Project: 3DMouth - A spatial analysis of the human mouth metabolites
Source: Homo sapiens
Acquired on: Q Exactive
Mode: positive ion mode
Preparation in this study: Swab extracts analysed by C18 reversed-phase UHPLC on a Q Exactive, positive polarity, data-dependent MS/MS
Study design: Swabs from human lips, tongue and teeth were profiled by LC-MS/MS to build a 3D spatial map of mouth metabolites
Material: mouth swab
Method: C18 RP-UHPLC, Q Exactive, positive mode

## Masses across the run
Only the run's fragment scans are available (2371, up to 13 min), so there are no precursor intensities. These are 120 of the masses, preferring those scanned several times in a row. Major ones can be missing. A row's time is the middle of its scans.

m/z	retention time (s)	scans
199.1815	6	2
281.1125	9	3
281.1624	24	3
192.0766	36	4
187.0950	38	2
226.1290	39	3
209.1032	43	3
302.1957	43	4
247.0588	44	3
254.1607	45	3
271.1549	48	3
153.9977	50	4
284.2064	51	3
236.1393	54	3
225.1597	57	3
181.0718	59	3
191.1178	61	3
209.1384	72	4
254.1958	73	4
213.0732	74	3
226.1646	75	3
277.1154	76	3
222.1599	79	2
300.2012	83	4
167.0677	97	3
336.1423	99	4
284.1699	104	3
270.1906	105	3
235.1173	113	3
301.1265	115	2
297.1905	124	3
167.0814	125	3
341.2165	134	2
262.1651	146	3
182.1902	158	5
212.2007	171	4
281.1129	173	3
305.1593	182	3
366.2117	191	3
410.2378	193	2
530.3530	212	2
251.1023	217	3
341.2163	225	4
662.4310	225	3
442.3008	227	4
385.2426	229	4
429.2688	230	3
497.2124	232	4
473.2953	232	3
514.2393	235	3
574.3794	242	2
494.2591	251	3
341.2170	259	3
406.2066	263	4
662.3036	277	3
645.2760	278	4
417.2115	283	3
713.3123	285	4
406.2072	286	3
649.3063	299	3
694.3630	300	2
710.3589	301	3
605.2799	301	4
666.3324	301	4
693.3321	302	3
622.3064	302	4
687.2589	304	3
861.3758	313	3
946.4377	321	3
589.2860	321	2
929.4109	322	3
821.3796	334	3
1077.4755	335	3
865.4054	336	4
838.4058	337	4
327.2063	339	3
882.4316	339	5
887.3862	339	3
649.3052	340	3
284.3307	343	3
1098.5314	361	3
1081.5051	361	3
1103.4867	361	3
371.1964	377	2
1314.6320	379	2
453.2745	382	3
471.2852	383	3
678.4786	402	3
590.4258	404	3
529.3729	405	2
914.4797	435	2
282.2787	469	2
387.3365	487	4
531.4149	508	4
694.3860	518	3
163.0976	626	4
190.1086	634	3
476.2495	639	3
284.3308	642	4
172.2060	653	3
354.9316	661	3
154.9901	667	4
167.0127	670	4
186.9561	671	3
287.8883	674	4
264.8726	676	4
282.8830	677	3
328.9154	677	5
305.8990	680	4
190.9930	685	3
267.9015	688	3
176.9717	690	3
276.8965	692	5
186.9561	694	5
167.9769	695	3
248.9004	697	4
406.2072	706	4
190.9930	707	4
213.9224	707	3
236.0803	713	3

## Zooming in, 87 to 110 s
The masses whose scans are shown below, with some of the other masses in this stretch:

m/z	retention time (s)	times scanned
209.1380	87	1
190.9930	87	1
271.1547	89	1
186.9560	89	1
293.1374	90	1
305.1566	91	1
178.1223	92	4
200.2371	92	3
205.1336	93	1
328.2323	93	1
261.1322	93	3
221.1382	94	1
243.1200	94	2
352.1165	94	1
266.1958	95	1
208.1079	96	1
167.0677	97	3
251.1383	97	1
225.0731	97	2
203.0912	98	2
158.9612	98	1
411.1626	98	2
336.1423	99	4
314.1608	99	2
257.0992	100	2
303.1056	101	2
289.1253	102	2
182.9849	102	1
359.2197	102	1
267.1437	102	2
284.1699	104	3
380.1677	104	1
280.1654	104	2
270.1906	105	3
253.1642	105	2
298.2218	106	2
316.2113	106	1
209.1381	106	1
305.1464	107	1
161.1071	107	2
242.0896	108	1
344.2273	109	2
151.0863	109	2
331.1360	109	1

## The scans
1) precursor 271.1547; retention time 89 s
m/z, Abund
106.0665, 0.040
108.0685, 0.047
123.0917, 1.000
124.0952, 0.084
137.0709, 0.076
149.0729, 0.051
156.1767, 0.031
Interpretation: Assigned product ions: 137.0709 C7H9N2O+, 123.0917 C7H11N2+. Ion formula probably C15H19N4O+.
Candidates for C15H18N4O [M+H]+, with the chance of each: 0.23 1,3-bis(5-amino-2-methylphenyl)urea, Cc1ccc(N)cc1NC(=O)Nc1cc(N)ccc1C; 0.07 1,3-bis(3-amino-4-methylphenyl)urea, Cc1ccc(NC(=O)Nc2ccc(C)c(N)c2)cc1N; 0.70 not listed

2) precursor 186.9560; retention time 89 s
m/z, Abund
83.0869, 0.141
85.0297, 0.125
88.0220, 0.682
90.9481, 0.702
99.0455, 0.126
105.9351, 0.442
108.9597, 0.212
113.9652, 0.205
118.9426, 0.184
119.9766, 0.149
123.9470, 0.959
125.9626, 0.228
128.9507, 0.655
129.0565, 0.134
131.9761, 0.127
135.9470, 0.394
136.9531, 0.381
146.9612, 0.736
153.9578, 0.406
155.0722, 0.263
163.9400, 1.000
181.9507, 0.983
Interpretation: Likely inorganic or metal-containing ion.

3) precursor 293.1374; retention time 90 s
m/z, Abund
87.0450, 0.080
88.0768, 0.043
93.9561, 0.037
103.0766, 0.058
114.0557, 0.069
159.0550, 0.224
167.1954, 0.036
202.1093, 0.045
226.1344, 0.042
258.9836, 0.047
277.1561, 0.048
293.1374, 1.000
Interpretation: Ion formula probably C15H18N4NaO+. This ion alone may not settle the call.

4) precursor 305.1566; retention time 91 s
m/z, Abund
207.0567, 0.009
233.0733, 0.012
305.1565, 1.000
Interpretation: Ion formula probably C12H26NaO7+. A better scan would help confirm this.

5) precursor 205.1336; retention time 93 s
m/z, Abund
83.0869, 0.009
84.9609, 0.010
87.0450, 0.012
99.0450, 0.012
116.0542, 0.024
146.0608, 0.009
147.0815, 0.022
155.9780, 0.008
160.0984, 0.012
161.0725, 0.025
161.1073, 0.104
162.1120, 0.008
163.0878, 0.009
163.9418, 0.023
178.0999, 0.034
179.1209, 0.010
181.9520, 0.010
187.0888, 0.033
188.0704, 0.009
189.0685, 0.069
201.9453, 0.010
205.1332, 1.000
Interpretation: Fragment formulas: 161.1073 C10H13N2+, 161.0725 C9H9N2O+, 147.0815 C10H11O+. C12H17N2O+; most likely C12H16N2O as [M+H]+. No structure assigned.

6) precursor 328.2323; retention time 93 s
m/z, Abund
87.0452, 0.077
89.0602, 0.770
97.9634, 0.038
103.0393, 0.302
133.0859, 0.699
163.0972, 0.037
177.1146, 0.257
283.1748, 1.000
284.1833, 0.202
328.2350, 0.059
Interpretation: Neutral losses: C2H7N to 283.1748. Fragments: 283.1748 C12H27O7+, 103.0393 C4H7O3+, 89.0602 C4H9O2+, 87.0452 C4H7O2+. Ion formula probably C14H34NO7+.

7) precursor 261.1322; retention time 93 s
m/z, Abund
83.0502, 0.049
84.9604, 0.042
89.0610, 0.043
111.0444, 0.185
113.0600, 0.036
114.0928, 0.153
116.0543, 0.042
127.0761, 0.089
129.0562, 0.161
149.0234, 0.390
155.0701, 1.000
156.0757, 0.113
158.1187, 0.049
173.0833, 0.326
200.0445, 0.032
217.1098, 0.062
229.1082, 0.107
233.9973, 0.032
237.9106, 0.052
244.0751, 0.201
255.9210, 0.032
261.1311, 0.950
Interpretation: Probably not a sample metabolite as such: magnesium adduct ion, MgC12H19N3O2+.

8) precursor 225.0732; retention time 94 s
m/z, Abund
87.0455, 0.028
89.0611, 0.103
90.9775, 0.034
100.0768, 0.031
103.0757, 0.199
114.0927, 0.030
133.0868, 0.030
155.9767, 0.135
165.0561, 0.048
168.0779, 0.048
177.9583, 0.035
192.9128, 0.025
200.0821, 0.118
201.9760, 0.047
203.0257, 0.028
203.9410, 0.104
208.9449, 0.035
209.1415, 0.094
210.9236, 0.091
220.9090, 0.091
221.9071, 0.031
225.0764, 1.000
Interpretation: The ion is C9H14NaO5+. This ion alone may not settle the call.

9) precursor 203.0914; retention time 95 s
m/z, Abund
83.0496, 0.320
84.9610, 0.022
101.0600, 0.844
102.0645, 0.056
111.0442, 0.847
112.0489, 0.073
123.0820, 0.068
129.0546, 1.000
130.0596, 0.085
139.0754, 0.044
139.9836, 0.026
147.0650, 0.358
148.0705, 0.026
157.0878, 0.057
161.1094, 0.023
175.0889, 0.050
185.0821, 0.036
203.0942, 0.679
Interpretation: Assigned ions: 147.0650 C6H11O4+, 129.0546 C6H9O3+, 123.0820 C8H11O+, 111.0442 C6H7O2+, 101.0600 C5H9O2+, 83.0496 C5H7O+. C9H15O5+; most likely C9H14O5 as [M+H]+. No structure assigned.
Candidates, with the chance of each: 0.09 6-(2,3-dihydroxypropoxy)-6-oxohexanoic acid, O=C(O)CCCCC(=O)OCC(O)CO as [M+H-H2O]+; 0.03 6-(oxiran-2-ylmethoxy)-6-oxohexanoic acid, O=C(O)CCCCC(=O)OCC1CO1 as [M+H]+; 0.03 O=C1CCCCC(=O)OCC(O)CO1 as [M+H]+ (in silico); 0.85 not listed

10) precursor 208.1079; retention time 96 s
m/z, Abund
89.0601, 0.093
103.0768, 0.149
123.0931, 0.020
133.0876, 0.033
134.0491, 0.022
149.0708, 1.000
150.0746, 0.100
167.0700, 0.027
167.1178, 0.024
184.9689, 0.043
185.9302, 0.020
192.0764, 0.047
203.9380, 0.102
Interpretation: Peaks explained: 192.0764 C9H10N3O2+, 149.0708 C8H9N2O+, 103.0768 C5H11O2+. C10H14N3O2+; most likely C10H13N3O2 as [M+H]+. No structure assigned.

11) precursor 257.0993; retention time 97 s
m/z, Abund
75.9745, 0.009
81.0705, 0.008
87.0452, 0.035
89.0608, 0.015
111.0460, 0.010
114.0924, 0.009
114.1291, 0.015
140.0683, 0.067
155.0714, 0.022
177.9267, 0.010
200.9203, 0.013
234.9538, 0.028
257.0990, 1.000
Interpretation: The ion is C10H18NaO6+. This ion alone may not settle the call.

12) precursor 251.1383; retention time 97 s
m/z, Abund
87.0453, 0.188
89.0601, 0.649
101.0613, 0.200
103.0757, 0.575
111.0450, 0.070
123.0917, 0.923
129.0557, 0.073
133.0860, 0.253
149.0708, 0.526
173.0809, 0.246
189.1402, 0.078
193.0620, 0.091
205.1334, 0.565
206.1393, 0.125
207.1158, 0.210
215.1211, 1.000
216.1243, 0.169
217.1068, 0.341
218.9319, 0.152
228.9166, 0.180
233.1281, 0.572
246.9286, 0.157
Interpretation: Neutral losses: H2O to 233.1281, CH2O2 to 205.1334. Assigned ions: 123.0917 C7H11N2+, 103.0757 C5H11O2+. C13H19N2O3+; most likely C13H18N2O3 as [M+H]+. No structure assigned.

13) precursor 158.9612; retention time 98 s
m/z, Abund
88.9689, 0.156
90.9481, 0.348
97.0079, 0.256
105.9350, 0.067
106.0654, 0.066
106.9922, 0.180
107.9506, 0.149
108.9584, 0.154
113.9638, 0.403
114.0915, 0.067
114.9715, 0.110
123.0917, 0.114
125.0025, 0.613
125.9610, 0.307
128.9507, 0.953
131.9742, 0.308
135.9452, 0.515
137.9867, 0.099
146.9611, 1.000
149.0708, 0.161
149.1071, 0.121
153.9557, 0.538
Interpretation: Likely inorganic or metal-containing ion.

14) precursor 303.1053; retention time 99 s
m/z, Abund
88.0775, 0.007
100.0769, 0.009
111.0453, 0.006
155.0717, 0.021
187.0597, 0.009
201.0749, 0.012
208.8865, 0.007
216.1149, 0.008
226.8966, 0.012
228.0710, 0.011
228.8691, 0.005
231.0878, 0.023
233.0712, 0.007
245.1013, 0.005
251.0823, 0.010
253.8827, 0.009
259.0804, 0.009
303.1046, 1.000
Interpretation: C11H20NaO8+; most likely C11H20O8 as [M+Na]+. No structure assigned. A better scan would help confirm this.

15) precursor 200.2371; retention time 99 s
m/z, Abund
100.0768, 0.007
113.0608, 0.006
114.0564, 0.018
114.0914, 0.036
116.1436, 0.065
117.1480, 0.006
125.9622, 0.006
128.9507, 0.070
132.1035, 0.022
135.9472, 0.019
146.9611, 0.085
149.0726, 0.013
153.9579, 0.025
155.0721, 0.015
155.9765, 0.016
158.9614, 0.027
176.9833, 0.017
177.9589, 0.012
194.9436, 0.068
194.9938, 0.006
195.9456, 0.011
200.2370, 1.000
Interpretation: The ion is C13H30N+. A better scan would help confirm this.

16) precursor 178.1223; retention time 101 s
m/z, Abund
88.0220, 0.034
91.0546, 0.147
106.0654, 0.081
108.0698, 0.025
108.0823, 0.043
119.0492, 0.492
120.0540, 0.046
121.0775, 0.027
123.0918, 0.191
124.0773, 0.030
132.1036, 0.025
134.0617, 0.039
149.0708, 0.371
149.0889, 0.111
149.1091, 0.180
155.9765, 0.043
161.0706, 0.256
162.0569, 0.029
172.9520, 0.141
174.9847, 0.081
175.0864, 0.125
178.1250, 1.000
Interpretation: Neutral losses: C3H9N to 119.0492. Fragments: 119.0492 C8H7O+, 106.0654 C7H8N+, 91.0546 C7H7+. Ion formula probably C11H16NO+.

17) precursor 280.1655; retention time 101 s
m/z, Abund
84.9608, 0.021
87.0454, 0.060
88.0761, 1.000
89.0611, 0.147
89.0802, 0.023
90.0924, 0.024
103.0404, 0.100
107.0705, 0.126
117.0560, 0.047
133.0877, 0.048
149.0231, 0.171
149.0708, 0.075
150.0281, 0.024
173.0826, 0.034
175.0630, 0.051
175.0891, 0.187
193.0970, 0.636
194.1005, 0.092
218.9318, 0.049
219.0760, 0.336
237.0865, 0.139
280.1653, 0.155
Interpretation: Peaks explained: 193.0970 C10H13N2O2+, 175.0891 C10H11N2O+, 149.0231 C8H5O3+, 107.0705 C4H11O3+, 103.0404 C4H7O3+, 88.0761 C4H10NO+. Ion formula probably C14H22N3O3+.

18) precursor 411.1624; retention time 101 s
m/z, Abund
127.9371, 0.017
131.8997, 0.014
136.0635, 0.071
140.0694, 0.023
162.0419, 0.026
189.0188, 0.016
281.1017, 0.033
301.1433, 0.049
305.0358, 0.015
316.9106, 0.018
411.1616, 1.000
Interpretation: C16H23N6O7+; most likely C16H22N6O7 as [M+H]+. No structure assigned. A better scan would help confirm this.

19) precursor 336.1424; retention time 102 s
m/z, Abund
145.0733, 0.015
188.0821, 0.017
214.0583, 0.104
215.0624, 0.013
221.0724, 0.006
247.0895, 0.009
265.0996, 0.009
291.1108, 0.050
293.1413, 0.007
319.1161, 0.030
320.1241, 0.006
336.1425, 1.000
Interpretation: Neutral losses: NH3 to 319.1161. Ion formula probably C16H19N5NaO2+. A better scan would help confirm this.

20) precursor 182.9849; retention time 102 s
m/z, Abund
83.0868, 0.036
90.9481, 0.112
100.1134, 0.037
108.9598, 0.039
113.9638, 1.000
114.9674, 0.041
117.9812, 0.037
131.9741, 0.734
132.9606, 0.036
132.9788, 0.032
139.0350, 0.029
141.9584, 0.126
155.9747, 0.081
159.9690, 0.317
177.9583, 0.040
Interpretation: Likely inorganic or metal-containing ion.

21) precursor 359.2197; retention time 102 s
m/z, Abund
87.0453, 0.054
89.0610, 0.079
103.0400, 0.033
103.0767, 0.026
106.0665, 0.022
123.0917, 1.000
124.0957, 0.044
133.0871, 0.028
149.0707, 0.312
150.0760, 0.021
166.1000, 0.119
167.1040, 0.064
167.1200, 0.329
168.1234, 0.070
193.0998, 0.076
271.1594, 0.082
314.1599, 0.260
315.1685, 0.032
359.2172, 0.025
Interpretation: Fragments: 167.1200 C9H15N2O+, 123.0917 C7H11N2+. Ion formula probably C18H27N6O2+.

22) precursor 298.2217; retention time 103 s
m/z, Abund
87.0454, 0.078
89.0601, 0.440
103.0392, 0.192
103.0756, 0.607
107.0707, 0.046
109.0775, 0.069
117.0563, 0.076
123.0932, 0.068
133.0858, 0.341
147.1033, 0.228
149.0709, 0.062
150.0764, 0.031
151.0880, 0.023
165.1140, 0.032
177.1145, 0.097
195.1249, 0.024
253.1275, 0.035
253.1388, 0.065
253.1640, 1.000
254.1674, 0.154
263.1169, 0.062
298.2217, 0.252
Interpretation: Neutral losses: C2H7N to 253.1640. Assigned ions: 253.1640 C11H25O6+, 147.1033 C7H15O3+, 103.0756 C5H11O2+, 103.0392 C4H7O3+, 89.0601 C4H9O2+, 87.0454 C4H7O2+. Ion formula probably C13H32NO6+.

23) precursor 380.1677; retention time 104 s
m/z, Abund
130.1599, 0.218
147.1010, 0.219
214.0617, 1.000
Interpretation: C18H23N5NaO3+; most likely C18H23N5O3 as [M+Na]+. No structure assigned. This ion alone may not settle the call.

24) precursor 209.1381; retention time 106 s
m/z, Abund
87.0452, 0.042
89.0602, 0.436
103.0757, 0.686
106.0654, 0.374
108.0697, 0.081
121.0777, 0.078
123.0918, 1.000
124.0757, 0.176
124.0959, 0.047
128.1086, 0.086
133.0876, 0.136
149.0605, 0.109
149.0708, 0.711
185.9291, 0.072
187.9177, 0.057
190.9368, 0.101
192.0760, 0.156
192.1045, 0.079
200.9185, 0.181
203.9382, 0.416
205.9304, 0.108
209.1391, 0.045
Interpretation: Assigned product ions: 103.0757 C5H11O2+, 89.0602 C4H9O2+, 87.0452 C4H7O2+. The ion is C9H21O5+. Much of the strong signal is not assigned to this ion.

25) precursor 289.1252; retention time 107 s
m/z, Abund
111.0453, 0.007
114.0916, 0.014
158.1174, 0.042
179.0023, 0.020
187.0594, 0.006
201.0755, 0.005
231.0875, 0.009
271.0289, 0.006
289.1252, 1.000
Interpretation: The ion is C11H22NaO7+. This ion alone may not settle the call.

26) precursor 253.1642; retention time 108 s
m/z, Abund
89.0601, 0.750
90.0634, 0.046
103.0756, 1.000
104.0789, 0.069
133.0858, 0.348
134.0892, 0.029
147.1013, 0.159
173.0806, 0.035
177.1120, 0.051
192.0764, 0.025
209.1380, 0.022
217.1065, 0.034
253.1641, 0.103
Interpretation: Assigned product ions: 177.1120 C8H17O4+, 147.1013 C7H15O3+, 103.0756 C5H11O2+, 89.0601 C4H9O2+. Likely 2,5,8,11,14-Pentaoxahexadecan-16-ol, COCCOCCOCCOCCOCCO or a close isomer (C11H24O6, [M+H]+).
Candidates for C11H24O6 [M+H]+, with the chance of each: 0.42 2,5,8,11,14-Pentaoxahexadecan-16-ol, COCCOCCOCCOCCOCCO; 0.58 not listed

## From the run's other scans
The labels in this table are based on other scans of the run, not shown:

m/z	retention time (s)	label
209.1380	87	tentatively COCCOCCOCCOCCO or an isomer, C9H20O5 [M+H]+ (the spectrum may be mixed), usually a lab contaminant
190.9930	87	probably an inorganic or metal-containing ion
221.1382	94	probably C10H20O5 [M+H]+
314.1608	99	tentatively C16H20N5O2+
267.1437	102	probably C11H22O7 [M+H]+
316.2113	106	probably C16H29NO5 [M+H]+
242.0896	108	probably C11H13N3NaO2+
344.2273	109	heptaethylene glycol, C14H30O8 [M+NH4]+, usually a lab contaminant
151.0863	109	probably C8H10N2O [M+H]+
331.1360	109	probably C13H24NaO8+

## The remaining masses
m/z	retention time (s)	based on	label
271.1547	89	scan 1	tentatively C15H19N4O+
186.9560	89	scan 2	probably an inorganic or metal-containing ion
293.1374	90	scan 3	tentatively C15H18N4NaO+
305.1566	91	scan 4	tentatively C12H26NaO7+
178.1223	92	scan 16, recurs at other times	tentatively C11H16NO+ (perhaps background, or a peak's tail)
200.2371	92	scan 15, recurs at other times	probably C13H30N+ (perhaps background, or a peak's tail)
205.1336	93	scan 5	probably C12H16N2O [M+H]+
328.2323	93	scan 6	tentatively C14H34NO7+
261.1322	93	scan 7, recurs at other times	probably a magnesium adduct ion (perhaps background, or a peak's tail)
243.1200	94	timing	probably [M+Na]+ of the molecule that gives 221.1382 (C10H20O5)
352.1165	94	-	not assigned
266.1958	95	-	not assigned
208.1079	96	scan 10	probably C10H13N3O2 [M+H]+
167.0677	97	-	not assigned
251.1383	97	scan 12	probably C13H18N2O3 [M+H]+
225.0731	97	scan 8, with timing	probably [M+Na]+ of the molecule that gives 203.0912 (C9H14O5)
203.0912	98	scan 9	probably C9H14O5 [M+H]+
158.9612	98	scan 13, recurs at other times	probably an inorganic or metal-containing ion (perhaps background, or a peak's tail)
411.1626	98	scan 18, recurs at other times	probably C16H22N6O7 [M+H]+ (perhaps background, or a peak's tail)
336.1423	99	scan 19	tentatively C16H19N5NaO2+
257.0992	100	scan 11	probably C10H18NaO6+
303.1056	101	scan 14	probably C11H20O8 [M+Na]+
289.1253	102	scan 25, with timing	probably [M+Na]+ of the molecule that gives 267.1437 (C11H22O7)
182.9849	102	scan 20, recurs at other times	probably an inorganic or metal-containing ion (perhaps background, or a peak's tail)
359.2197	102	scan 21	tentatively C18H27N6O2+
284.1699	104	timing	probably [M+NH4]+ of the molecule that gives 267.1437 (C11H22O7)
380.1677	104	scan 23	probably C18H23N5O3 [M+Na]+
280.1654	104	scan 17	tentatively C14H22N3O3+
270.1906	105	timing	probably [M+NH4]+ of the molecule that gives 253.1642 (likely 2,5,8,11,14-Pentaoxahexadecan-16-ol or an isomer), usually a lab contaminant
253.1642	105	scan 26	likely 2,5,8,11,14-Pentaoxahexadecan-16-ol or an isomer, C11H24O6 [M+H]+, usually a lab contaminant
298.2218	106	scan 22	tentatively C13H32NO6+
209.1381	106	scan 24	probably C9H21O5+ (the spectrum may be mixed), in a PEG-type series, so probably a contaminant
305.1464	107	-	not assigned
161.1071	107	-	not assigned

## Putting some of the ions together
- At 94 s, 2 masses probably come from one molecule, C10H20O5: 221.1382 [M+H]+ and 243.1200 [M+Na]+.
- At 98 s, 2 masses probably come from one molecule, C9H14O5: 203.0912 [M+H]+ and 225.0731 [M+Na]+.
- At 102 s, 3 masses probably come from one molecule, C11H22O7: 267.1437 [M+H]+, 289.1253 [M+Na]+ and 284.1699 [M+NH4]+.
- At 105 s, 2 masses probably come from one molecule, likely 2,5,8,11,14-Pentaoxahexadecan-16-ol or an isomer (C11H24O6), usually a lab contaminant: 253.1642 [M+H]+ and 270.1906 [M+NH4]+.